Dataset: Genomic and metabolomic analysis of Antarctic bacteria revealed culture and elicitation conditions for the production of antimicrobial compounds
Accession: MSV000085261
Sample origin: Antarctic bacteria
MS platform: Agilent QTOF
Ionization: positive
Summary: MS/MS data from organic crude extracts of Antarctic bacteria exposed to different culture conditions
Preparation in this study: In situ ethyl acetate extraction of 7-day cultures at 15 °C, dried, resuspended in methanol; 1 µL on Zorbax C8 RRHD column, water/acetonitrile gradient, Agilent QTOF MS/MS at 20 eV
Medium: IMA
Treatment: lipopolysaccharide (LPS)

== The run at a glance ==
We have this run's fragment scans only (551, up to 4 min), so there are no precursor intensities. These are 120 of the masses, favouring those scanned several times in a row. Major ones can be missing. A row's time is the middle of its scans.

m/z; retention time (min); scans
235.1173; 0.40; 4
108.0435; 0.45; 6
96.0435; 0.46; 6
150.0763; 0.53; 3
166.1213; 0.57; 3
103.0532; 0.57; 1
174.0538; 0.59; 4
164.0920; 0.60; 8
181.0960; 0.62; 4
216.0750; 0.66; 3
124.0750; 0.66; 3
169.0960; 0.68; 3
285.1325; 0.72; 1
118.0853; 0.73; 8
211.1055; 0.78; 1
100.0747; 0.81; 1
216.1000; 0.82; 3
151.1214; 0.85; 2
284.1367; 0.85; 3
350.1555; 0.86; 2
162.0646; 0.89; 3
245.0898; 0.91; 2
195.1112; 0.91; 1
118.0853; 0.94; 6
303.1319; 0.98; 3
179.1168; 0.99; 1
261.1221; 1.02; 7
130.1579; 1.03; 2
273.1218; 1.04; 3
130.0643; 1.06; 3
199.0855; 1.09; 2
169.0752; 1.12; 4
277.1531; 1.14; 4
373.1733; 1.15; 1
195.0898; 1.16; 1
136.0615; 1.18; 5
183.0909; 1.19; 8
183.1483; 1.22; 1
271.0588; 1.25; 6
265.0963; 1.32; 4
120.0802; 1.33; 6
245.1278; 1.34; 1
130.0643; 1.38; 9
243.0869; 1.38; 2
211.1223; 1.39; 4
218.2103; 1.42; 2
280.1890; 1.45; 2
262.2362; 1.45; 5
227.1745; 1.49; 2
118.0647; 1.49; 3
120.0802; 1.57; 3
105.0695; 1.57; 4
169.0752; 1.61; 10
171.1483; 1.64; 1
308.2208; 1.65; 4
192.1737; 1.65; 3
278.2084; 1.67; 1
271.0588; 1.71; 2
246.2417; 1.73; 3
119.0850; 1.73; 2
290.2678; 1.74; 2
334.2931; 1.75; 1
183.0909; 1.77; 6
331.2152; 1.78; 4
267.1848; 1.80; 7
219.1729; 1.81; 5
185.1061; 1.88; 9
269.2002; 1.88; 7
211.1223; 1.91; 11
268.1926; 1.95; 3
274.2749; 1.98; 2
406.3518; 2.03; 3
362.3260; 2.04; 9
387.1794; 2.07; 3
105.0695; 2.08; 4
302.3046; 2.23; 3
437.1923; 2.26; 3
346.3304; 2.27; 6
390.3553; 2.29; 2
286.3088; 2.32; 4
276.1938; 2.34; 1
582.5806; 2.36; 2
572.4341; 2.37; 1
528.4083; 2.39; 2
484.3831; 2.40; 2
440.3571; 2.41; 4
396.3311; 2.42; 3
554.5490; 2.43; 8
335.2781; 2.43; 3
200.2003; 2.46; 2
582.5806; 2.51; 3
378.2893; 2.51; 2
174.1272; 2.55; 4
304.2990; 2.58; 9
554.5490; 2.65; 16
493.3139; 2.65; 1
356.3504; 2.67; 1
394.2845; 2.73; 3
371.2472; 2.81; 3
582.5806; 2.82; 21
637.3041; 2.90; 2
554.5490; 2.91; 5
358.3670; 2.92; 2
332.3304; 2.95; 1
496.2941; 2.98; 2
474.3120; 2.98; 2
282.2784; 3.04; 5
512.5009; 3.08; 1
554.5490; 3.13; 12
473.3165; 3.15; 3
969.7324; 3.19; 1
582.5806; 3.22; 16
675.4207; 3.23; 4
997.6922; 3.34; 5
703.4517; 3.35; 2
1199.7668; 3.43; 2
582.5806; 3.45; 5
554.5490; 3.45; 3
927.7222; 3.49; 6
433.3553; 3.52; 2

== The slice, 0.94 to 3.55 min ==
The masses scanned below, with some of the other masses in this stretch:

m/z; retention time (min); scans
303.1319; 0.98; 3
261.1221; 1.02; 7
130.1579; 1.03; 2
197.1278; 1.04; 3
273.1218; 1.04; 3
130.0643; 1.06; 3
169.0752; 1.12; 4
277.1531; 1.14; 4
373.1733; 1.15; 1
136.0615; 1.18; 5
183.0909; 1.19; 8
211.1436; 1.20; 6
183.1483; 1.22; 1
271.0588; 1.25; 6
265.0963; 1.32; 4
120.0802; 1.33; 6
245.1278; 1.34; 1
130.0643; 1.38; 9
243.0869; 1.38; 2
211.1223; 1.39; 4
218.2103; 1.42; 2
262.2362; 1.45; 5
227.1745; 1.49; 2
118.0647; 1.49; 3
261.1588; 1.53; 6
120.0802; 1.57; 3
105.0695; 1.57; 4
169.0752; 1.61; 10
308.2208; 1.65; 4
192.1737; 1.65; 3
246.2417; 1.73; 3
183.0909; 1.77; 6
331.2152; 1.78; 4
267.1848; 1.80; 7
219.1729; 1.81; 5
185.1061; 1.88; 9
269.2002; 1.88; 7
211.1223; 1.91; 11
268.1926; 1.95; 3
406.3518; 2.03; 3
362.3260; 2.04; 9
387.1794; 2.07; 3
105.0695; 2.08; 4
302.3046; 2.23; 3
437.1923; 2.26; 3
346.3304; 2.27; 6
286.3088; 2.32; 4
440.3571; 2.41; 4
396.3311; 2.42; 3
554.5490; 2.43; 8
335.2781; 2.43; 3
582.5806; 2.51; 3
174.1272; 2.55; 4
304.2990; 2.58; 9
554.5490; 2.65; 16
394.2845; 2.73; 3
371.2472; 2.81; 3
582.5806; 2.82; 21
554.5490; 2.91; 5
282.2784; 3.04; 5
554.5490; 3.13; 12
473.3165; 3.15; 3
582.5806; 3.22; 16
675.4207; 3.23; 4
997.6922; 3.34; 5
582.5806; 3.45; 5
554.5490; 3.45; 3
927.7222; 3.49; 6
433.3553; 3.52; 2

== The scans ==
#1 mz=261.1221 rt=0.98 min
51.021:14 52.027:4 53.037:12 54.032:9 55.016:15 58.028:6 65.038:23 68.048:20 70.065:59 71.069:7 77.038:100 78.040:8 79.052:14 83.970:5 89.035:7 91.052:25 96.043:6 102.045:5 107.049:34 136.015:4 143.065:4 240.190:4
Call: [M+H]+ of C14H16N2O3; probably cyclo(tyrosyl-prolyl), O=C1NC(Cc2ccc(O)cc2)C(=O)N2CCCC12 or a near isomer. (p = 0.90). Likely class: Carboxylic acids and derivatives.
Peaks: 51.021 = C4H3+ | 53.037 = C4H5+ | 54.032 = C3H4N+ | 58.028 = C2H4NO+ | 65.038 = C5H5+ | 68.048 = C4H6N+ | 70.065 = C4H8N+ | 77.038 = C6H5+ | 79.052 = C6H7+ | 89.035 = C2H5N2O2+ | 91.052 = C7H7+ | 96.043 = C5H6NO+ | 107.049 = C7H7O+

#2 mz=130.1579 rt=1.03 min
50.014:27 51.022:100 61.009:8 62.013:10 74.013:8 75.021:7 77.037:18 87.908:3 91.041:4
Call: Composition C8H20N+; not identified further.

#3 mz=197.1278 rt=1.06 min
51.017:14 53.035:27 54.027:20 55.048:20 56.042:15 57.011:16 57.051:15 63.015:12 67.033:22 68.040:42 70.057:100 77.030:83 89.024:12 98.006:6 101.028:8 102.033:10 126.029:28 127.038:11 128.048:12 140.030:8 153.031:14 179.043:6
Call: Ion formula probably C10H17N2O2+. A better scan would help confirm this. Much of the strong signal is not assigned to this ion.

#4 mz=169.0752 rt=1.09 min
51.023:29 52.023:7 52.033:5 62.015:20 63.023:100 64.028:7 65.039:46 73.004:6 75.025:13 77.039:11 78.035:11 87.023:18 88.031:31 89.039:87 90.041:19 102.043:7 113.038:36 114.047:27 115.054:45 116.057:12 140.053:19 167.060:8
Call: [M+H]+ of C11H8N2; best candidate, uncertain: Norharman, c1ccc2c(c1)[nH]c1cnccc12. (p = 0.53).
Peaks: 51.023 = C4H3+ | 63.023 = C5H3+ | 65.039 = C5H5+ | 77.039 = C6H5+ loss of C5H4N2 | 78.035 = C5H4N+ loss of C6H5N | 89.039 = C7H5+ loss of C4H4N2 | 113.038 = C9H5+ loss of C2H4N2 | 115.054 = C9H7+ loss of C2H2N2
Ranked candidates for C11H8N2 [M+H]+: Norharman, c1ccc2c(c1)[nH]c1cnccc12: 0.53 | C1=Cc2c[nH]c3cccc(c23)C=N1: 0.04 | none of these: 0.43

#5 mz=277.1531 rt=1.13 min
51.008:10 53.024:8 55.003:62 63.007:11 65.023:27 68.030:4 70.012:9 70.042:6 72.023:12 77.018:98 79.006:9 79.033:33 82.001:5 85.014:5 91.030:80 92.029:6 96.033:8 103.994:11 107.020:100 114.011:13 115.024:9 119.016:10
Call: Composition C15H21N2O3+; not identified further. A better scan would help confirm this. Much of the strong signal is not assigned to this ion.

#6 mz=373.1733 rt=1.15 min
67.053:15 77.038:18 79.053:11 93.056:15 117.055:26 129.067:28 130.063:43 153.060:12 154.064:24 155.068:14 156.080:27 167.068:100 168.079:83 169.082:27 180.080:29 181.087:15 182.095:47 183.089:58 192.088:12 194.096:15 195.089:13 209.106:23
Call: Ion formula probably C20H25N2O5+. (p = 0.63).
Peaks: 67.053 = C5H7+ | 77.038 = C6H5+ | 79.053 = C6H7+ | 117.055 = C5H9O3+ | 129.067 = C5H9N2O2+ | 154.064 = C11H8N+ | 156.080 = C11H10N+ | 168.079 = C12H10N+ | 180.080 = C13H10N+ | 182.095 = C13H12N+ | 194.096 = C14H12N+ | 209.106 = C14H13N2+

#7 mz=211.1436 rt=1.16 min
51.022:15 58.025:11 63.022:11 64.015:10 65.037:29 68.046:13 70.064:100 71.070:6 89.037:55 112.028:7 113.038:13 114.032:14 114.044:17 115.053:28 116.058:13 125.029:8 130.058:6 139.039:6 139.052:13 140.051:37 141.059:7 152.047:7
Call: Ion formula probably C11H19N2O2+. A better scan would help confirm this. (p = 0.84).
Peaks: 51.022 = C4H3+ | 63.022 = C5H3+ | 65.037 = C5H5+ | 70.064 = C4H8N+ | 89.037 = C7H5+ | 113.038 = C9H5+ | 115.053 = C9H7+

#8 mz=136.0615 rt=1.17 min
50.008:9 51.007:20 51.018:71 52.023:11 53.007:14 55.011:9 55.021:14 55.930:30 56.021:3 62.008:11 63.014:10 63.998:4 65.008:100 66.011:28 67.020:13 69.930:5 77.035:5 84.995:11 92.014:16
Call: Ion formula probably C5H6N5+. Much of the strong signal is not assigned to this ion.

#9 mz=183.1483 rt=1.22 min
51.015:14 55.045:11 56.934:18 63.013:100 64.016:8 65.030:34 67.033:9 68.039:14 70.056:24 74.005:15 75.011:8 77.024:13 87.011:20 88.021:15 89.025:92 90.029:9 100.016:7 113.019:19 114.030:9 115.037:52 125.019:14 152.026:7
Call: Ion formula probably C10H19N2O+. A better scan would help confirm this. Much of the strong signal is not assigned to this ion.

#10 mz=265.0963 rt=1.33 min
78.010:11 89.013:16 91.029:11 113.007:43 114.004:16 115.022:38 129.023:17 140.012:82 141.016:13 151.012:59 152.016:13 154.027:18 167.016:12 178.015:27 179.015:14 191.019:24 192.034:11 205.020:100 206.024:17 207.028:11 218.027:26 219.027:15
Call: Ion formula probably C16H13N2O2+. A better scan would help confirm this. Much of the strong signal is not assigned to this ion.

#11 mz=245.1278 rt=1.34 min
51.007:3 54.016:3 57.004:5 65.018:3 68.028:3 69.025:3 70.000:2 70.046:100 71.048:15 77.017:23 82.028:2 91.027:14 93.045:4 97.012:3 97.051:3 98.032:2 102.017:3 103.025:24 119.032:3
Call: Ion formula probably C14H17N2O2+. A better scan would help confirm this. Much of the strong signal is not assigned to this ion.

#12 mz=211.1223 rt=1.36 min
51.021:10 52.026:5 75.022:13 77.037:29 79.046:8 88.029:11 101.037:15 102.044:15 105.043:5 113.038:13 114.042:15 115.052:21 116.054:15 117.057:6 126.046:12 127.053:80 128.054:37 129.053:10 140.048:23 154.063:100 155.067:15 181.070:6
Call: C14H15N2+; most likely C14H14N2 as [M+H]+. No structure assigned. (p = 0.95).
Peaks: 51.021 = C4H3+ | 77.037 = C6H5+ | 101.037 = C8H5+ | 113.038 = C9H5+ loss of C5H10N2 | 115.052 = C9H7+ loss of C5H8N2 | 127.053 = C10H7+ loss of C4H8N2 | 140.048 = C10H6N+ loss of C4H9N
Ranked candidates for C14H14N2 [M+H]+: 1-propyl-9H-pyrido[3,4-b]indole, CCCc1nccc2c1[nH]c1ccccc12: 0.41 | none of these: 0.59

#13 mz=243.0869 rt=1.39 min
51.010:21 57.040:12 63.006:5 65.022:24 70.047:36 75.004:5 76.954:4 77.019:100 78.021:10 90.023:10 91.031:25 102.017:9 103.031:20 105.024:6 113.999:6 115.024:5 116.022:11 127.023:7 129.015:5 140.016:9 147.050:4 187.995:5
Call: Ion formula probably C12H11N4O2+. A better scan would help confirm this. Much of the strong signal is not assigned to this ion.

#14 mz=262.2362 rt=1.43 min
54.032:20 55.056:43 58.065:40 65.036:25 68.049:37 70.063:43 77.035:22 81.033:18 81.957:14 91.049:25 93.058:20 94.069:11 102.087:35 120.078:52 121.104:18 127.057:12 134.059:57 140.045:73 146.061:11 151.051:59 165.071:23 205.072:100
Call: Composition C14H32NO3+; not identified further. A better scan would help confirm this. Much of the strong signal is not assigned to this ion.

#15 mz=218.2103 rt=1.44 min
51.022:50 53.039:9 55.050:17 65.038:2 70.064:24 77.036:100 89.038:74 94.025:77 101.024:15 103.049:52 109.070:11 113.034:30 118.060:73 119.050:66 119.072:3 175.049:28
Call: Ion formula probably C12H28NO2+. A better scan would help confirm this. Much of the strong signal is not assigned to this ion.

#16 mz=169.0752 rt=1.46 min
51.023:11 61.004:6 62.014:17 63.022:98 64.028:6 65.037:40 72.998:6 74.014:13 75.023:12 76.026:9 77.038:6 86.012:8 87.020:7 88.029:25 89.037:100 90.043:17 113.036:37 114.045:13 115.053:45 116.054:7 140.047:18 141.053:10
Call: [M+H]+ of C11H8N2; best candidate, uncertain: Norharman, c1ccc2c(c1)[nH]c1cnccc12. (p = 0.53).
Peaks: 51.023 = C4H3+ | 63.022 = C5H3+ | 65.037 = C5H5+ | 77.038 = C6H5+ loss of C5H4N2 | 89.037 = C7H5+ loss of C4H4N2 | 115.053 = C9H7+ loss of C2H2N2
Ranked candidates for C11H8N2 [M+H]+: Norharman, c1ccc2c(c1)[nH]c1cnccc12: 0.53 | C1=Cc2c[nH]c3cccc(c23)C=N1: 0.04 | none of these: 0.43

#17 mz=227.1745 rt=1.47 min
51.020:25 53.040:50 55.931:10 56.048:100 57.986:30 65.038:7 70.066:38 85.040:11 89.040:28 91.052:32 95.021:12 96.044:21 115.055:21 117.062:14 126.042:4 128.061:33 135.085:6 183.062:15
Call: Ion formula probably C12H23N2O2+. Much of the strong signal is not assigned to this ion.

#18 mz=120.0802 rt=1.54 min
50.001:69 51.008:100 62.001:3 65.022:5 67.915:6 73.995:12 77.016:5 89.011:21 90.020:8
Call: Ion formula probably C8H10N+. A better scan would help confirm this. Much of the strong signal is not assigned to this ion.

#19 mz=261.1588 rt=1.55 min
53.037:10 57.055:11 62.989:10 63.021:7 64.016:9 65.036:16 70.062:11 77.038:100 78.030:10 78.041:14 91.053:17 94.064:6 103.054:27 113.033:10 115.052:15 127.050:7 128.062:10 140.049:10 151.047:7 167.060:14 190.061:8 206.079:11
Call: Ion formula probably C15H21N2O2+. (p = 0.59).
Peaks: 53.037 = C4H5+ | 63.021 = C5H3+ | 77.038 = C6H5+ | 91.053 = C7H7+ | 94.064 = C6H8N+ | 103.054 = C8H7+ | 113.033 = C4H5N2O2+ | 127.050 = C5H7N2O2+ | 140.049 = C10H6N+

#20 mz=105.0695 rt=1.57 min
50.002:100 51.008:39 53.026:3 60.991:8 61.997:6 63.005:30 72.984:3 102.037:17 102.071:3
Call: Ion formula probably C8H9+. Much of the strong signal is not assigned to this ion.

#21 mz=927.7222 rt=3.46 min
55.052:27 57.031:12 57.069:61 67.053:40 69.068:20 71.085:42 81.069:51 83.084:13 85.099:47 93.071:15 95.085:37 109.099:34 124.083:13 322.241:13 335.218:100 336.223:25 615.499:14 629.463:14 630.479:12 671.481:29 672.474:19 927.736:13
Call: Ion formula probably C55H100NaO9+.
Peaks: 57.069 = C4H9+ | 67.053 = C5H7+ | 71.085 = C5H11+ | 83.084 = C6H11+ | 93.071 = C7H9+ | 95.085 = C7H11+ | 671.481 = C39H68NaO7+

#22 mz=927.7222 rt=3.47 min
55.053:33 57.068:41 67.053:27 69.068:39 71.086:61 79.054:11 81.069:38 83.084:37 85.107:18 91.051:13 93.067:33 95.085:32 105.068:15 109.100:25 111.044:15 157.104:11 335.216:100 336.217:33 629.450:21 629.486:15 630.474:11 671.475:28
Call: Ion formula probably C55H100NaO9+.
Peaks: 55.053 = C4H7+ | 57.068 = C4H9+ | 67.053 = C5H7+ | 71.086 = C5H11+ | 79.054 = C6H7+ | 81.069 = C6H9+ | 83.084 = C6H11+ | 95.085 = C7H11+ | 111.044 = C6H7O2+ | 335.216 = C18H32NaO4+

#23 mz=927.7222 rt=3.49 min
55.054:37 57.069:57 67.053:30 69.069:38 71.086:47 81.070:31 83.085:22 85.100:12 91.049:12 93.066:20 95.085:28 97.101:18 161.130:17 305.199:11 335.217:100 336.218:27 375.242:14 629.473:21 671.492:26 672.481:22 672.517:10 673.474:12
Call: Ion formula probably C55H100NaO9+.
Peaks: 55.054 = C4H7+ | 57.069 = C4H9+ | 69.069 = C5H9+ | 71.086 = C5H11+ | 81.070 = C6H9+ | 83.085 = C6H11+ | 85.100 = C6H13+ | 95.085 = C7H11+ | 97.101 = C7H13+ | 335.217 = C18H32NaO4+

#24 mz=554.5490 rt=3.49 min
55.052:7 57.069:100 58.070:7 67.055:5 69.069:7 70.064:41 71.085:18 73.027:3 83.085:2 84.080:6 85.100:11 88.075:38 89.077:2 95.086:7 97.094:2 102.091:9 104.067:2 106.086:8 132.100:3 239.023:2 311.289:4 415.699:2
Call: Ion formula probably C35H72NO3+. (p = 0.88).
Peaks: 55.052 = C4H7+ | 57.069 = C4H9+ | 67.055 = C5H7+ | 69.069 = C5H9+ | 71.085 = C5H11+ | 85.100 = C6H13+ | 95.086 = C7H11+

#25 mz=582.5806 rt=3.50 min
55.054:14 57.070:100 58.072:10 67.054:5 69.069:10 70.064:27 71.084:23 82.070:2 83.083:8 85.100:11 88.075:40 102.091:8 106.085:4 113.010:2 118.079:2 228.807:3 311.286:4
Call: Formula candidates: C37H76NO3+ 0.79. If right, neutral C37H75NO3, [M+H]+. If C37H76NO3+: assigned ions: 102.091 C5H12NO+, 88.075 C4H10NO+, 85.100 C6H13+, 71.084 C5H11+, 70.064 C4H8N+, 69.069 C5H9+, 67.054 C5H7+, 57.070 C4H9+, 55.054 C4H7+.

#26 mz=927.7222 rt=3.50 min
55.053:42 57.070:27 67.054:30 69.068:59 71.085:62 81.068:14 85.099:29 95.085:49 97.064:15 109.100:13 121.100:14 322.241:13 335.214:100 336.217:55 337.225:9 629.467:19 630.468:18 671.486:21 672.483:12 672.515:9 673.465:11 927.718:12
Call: Ion formula probably C55H100NaO9+. (p = 0.81).
Peaks: 55.053 = C4H7+ | 57.070 = C4H9+ | 67.054 = C5H7+ | 69.068 = C5H9+ | 71.085 = C5H11+ | 95.085 = C7H11+ | 121.100 = C9H13+ | 629.467 = C37H66NaO6+ | 671.486 = C39H68NaO7+ | 673.465 = C38H66NaO8+ | 927.718 = C55H100NaO9+ precursor

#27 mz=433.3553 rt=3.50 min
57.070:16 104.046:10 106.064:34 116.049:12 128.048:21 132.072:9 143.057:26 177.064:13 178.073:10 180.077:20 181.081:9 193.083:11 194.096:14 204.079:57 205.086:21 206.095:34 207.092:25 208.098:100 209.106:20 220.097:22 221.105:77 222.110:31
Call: C30H45N2+; most likely C30H44N2 as [M+H]+. No structure assigned. (p = 0.87).
Peaks: 57.070 = C4H9+ | 106.064 = C7H8N+ | 116.049 = C8H6N+ | 128.048 = C9H6N+ | 194.096 = C14H12N+ | 204.079 = C15H10N+ | 206.095 = C15H12N+ | 207.092 = C14H11N2+ | 209.106 = C14H13N2+ | 221.105 = C15H13N2+

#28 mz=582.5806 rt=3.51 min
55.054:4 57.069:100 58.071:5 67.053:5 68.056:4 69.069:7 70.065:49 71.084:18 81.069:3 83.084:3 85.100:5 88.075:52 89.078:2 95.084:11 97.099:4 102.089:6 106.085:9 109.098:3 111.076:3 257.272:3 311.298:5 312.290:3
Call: Formula candidates: C37H76NO3+ 0.81. If right, neutral C37H75NO3, [M+H]+. If C37H76NO3+: fragment formulas: 106.085 C4H12NO2+, 95.084 C7H11+, 88.075 C4H10NO+, 85.100 C6H13+, 71.084 C5H11+, 70.065 C4H8N+, 69.069 C5H9+, 67.053 C5H7+, 57.069 C4H9+, 55.054 C4H7+.

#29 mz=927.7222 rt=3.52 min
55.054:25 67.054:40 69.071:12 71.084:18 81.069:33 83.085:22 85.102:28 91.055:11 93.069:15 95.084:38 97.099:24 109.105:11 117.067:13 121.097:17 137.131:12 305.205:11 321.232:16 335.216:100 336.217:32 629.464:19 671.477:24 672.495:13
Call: Ion formula probably C55H100NaO9+.
Peaks: 55.054 = C4H7+ | 67.054 = C5H7+ | 69.071 = C5H9+ | 71.084 = C5H11+ | 81.069 = C6H9+ | 83.085 = C6H11+ | 85.102 = C6H13+ | 91.055 = C7H7+ | 305.205 = C17H30NaO3+ | 335.216 = C18H32NaO4+ | 671.477 = C39H68NaO7+

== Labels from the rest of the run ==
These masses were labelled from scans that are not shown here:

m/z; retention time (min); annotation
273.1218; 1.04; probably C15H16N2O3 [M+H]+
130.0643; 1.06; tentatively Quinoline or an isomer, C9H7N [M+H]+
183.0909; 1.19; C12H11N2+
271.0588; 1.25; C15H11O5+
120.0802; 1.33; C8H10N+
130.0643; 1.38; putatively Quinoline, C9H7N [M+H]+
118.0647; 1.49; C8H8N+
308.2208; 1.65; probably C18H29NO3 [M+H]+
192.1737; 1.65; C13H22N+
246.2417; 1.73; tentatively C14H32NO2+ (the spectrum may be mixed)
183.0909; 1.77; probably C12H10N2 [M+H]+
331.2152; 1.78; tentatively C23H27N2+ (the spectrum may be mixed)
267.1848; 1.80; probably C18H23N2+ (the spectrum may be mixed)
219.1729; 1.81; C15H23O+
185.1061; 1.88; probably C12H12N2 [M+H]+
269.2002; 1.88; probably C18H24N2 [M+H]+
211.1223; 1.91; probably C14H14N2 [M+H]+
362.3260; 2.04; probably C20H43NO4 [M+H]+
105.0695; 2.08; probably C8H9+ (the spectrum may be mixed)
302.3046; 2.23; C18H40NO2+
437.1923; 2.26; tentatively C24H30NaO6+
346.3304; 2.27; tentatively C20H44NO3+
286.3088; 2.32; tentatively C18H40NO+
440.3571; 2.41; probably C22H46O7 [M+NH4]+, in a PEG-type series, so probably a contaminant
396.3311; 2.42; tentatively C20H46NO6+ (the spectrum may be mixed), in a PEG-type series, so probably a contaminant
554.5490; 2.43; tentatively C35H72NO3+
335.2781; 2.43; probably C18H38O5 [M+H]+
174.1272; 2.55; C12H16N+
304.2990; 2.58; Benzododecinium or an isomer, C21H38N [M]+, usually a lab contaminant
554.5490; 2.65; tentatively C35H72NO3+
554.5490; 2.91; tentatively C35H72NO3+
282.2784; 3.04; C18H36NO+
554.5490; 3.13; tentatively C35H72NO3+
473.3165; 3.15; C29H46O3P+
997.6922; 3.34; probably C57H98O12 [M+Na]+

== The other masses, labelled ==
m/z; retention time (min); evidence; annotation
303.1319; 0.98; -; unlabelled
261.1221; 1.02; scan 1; likely cyclo(tyrosyl-prolyl) or an isomer, C14H16N2O3 [M+H]+
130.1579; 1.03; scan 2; probably C8H20N+
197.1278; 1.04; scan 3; tentatively C10H17N2O2+ (the spectrum may be mixed)
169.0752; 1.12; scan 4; tentatively Norharman, C11H8N2 [M+H]+
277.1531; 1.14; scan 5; probably C15H21N2O3+ (the spectrum may be mixed)
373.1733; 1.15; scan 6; tentatively C20H25N2O5+
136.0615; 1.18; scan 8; tentatively C5H6N5+ (the spectrum may be mixed)
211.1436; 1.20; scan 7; tentatively C11H19N2O2+
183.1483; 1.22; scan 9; tentatively C10H19N2O+ (the spectrum may be mixed)
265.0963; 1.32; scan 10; tentatively C16H13N2O2+ (the spectrum may be mixed)
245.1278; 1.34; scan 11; tentatively C14H17N2O2+ (the spectrum may be mixed)
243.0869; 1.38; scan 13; tentatively C12H11N4O2+ (the spectrum may be mixed)
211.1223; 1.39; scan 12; probably C14H14N2 [M+H]+
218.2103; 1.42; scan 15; tentatively C12H28NO2+ (the spectrum may be mixed)
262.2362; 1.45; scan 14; probably C14H32NO3+ (the spectrum may be mixed)
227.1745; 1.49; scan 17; tentatively C12H23N2O2+ (the spectrum may be mixed)
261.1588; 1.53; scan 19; tentatively C15H21N2O2+
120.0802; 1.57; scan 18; tentatively C8H10N+ (the spectrum may be mixed)
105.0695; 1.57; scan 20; tentatively C8H9+ (the spectrum may be mixed)
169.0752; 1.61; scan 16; tentatively Norharman, C11H8N2 [M+H]+
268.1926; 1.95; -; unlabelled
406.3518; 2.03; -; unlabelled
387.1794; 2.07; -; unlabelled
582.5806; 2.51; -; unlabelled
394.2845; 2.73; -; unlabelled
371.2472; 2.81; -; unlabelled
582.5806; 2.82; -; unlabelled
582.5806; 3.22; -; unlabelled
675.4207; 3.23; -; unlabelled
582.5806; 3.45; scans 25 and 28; unlabelled
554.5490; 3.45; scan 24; tentatively C35H72NO3+
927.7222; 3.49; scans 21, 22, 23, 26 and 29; tentatively C55H100NaO9+
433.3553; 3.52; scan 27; probably C30H44N2 [M+H]+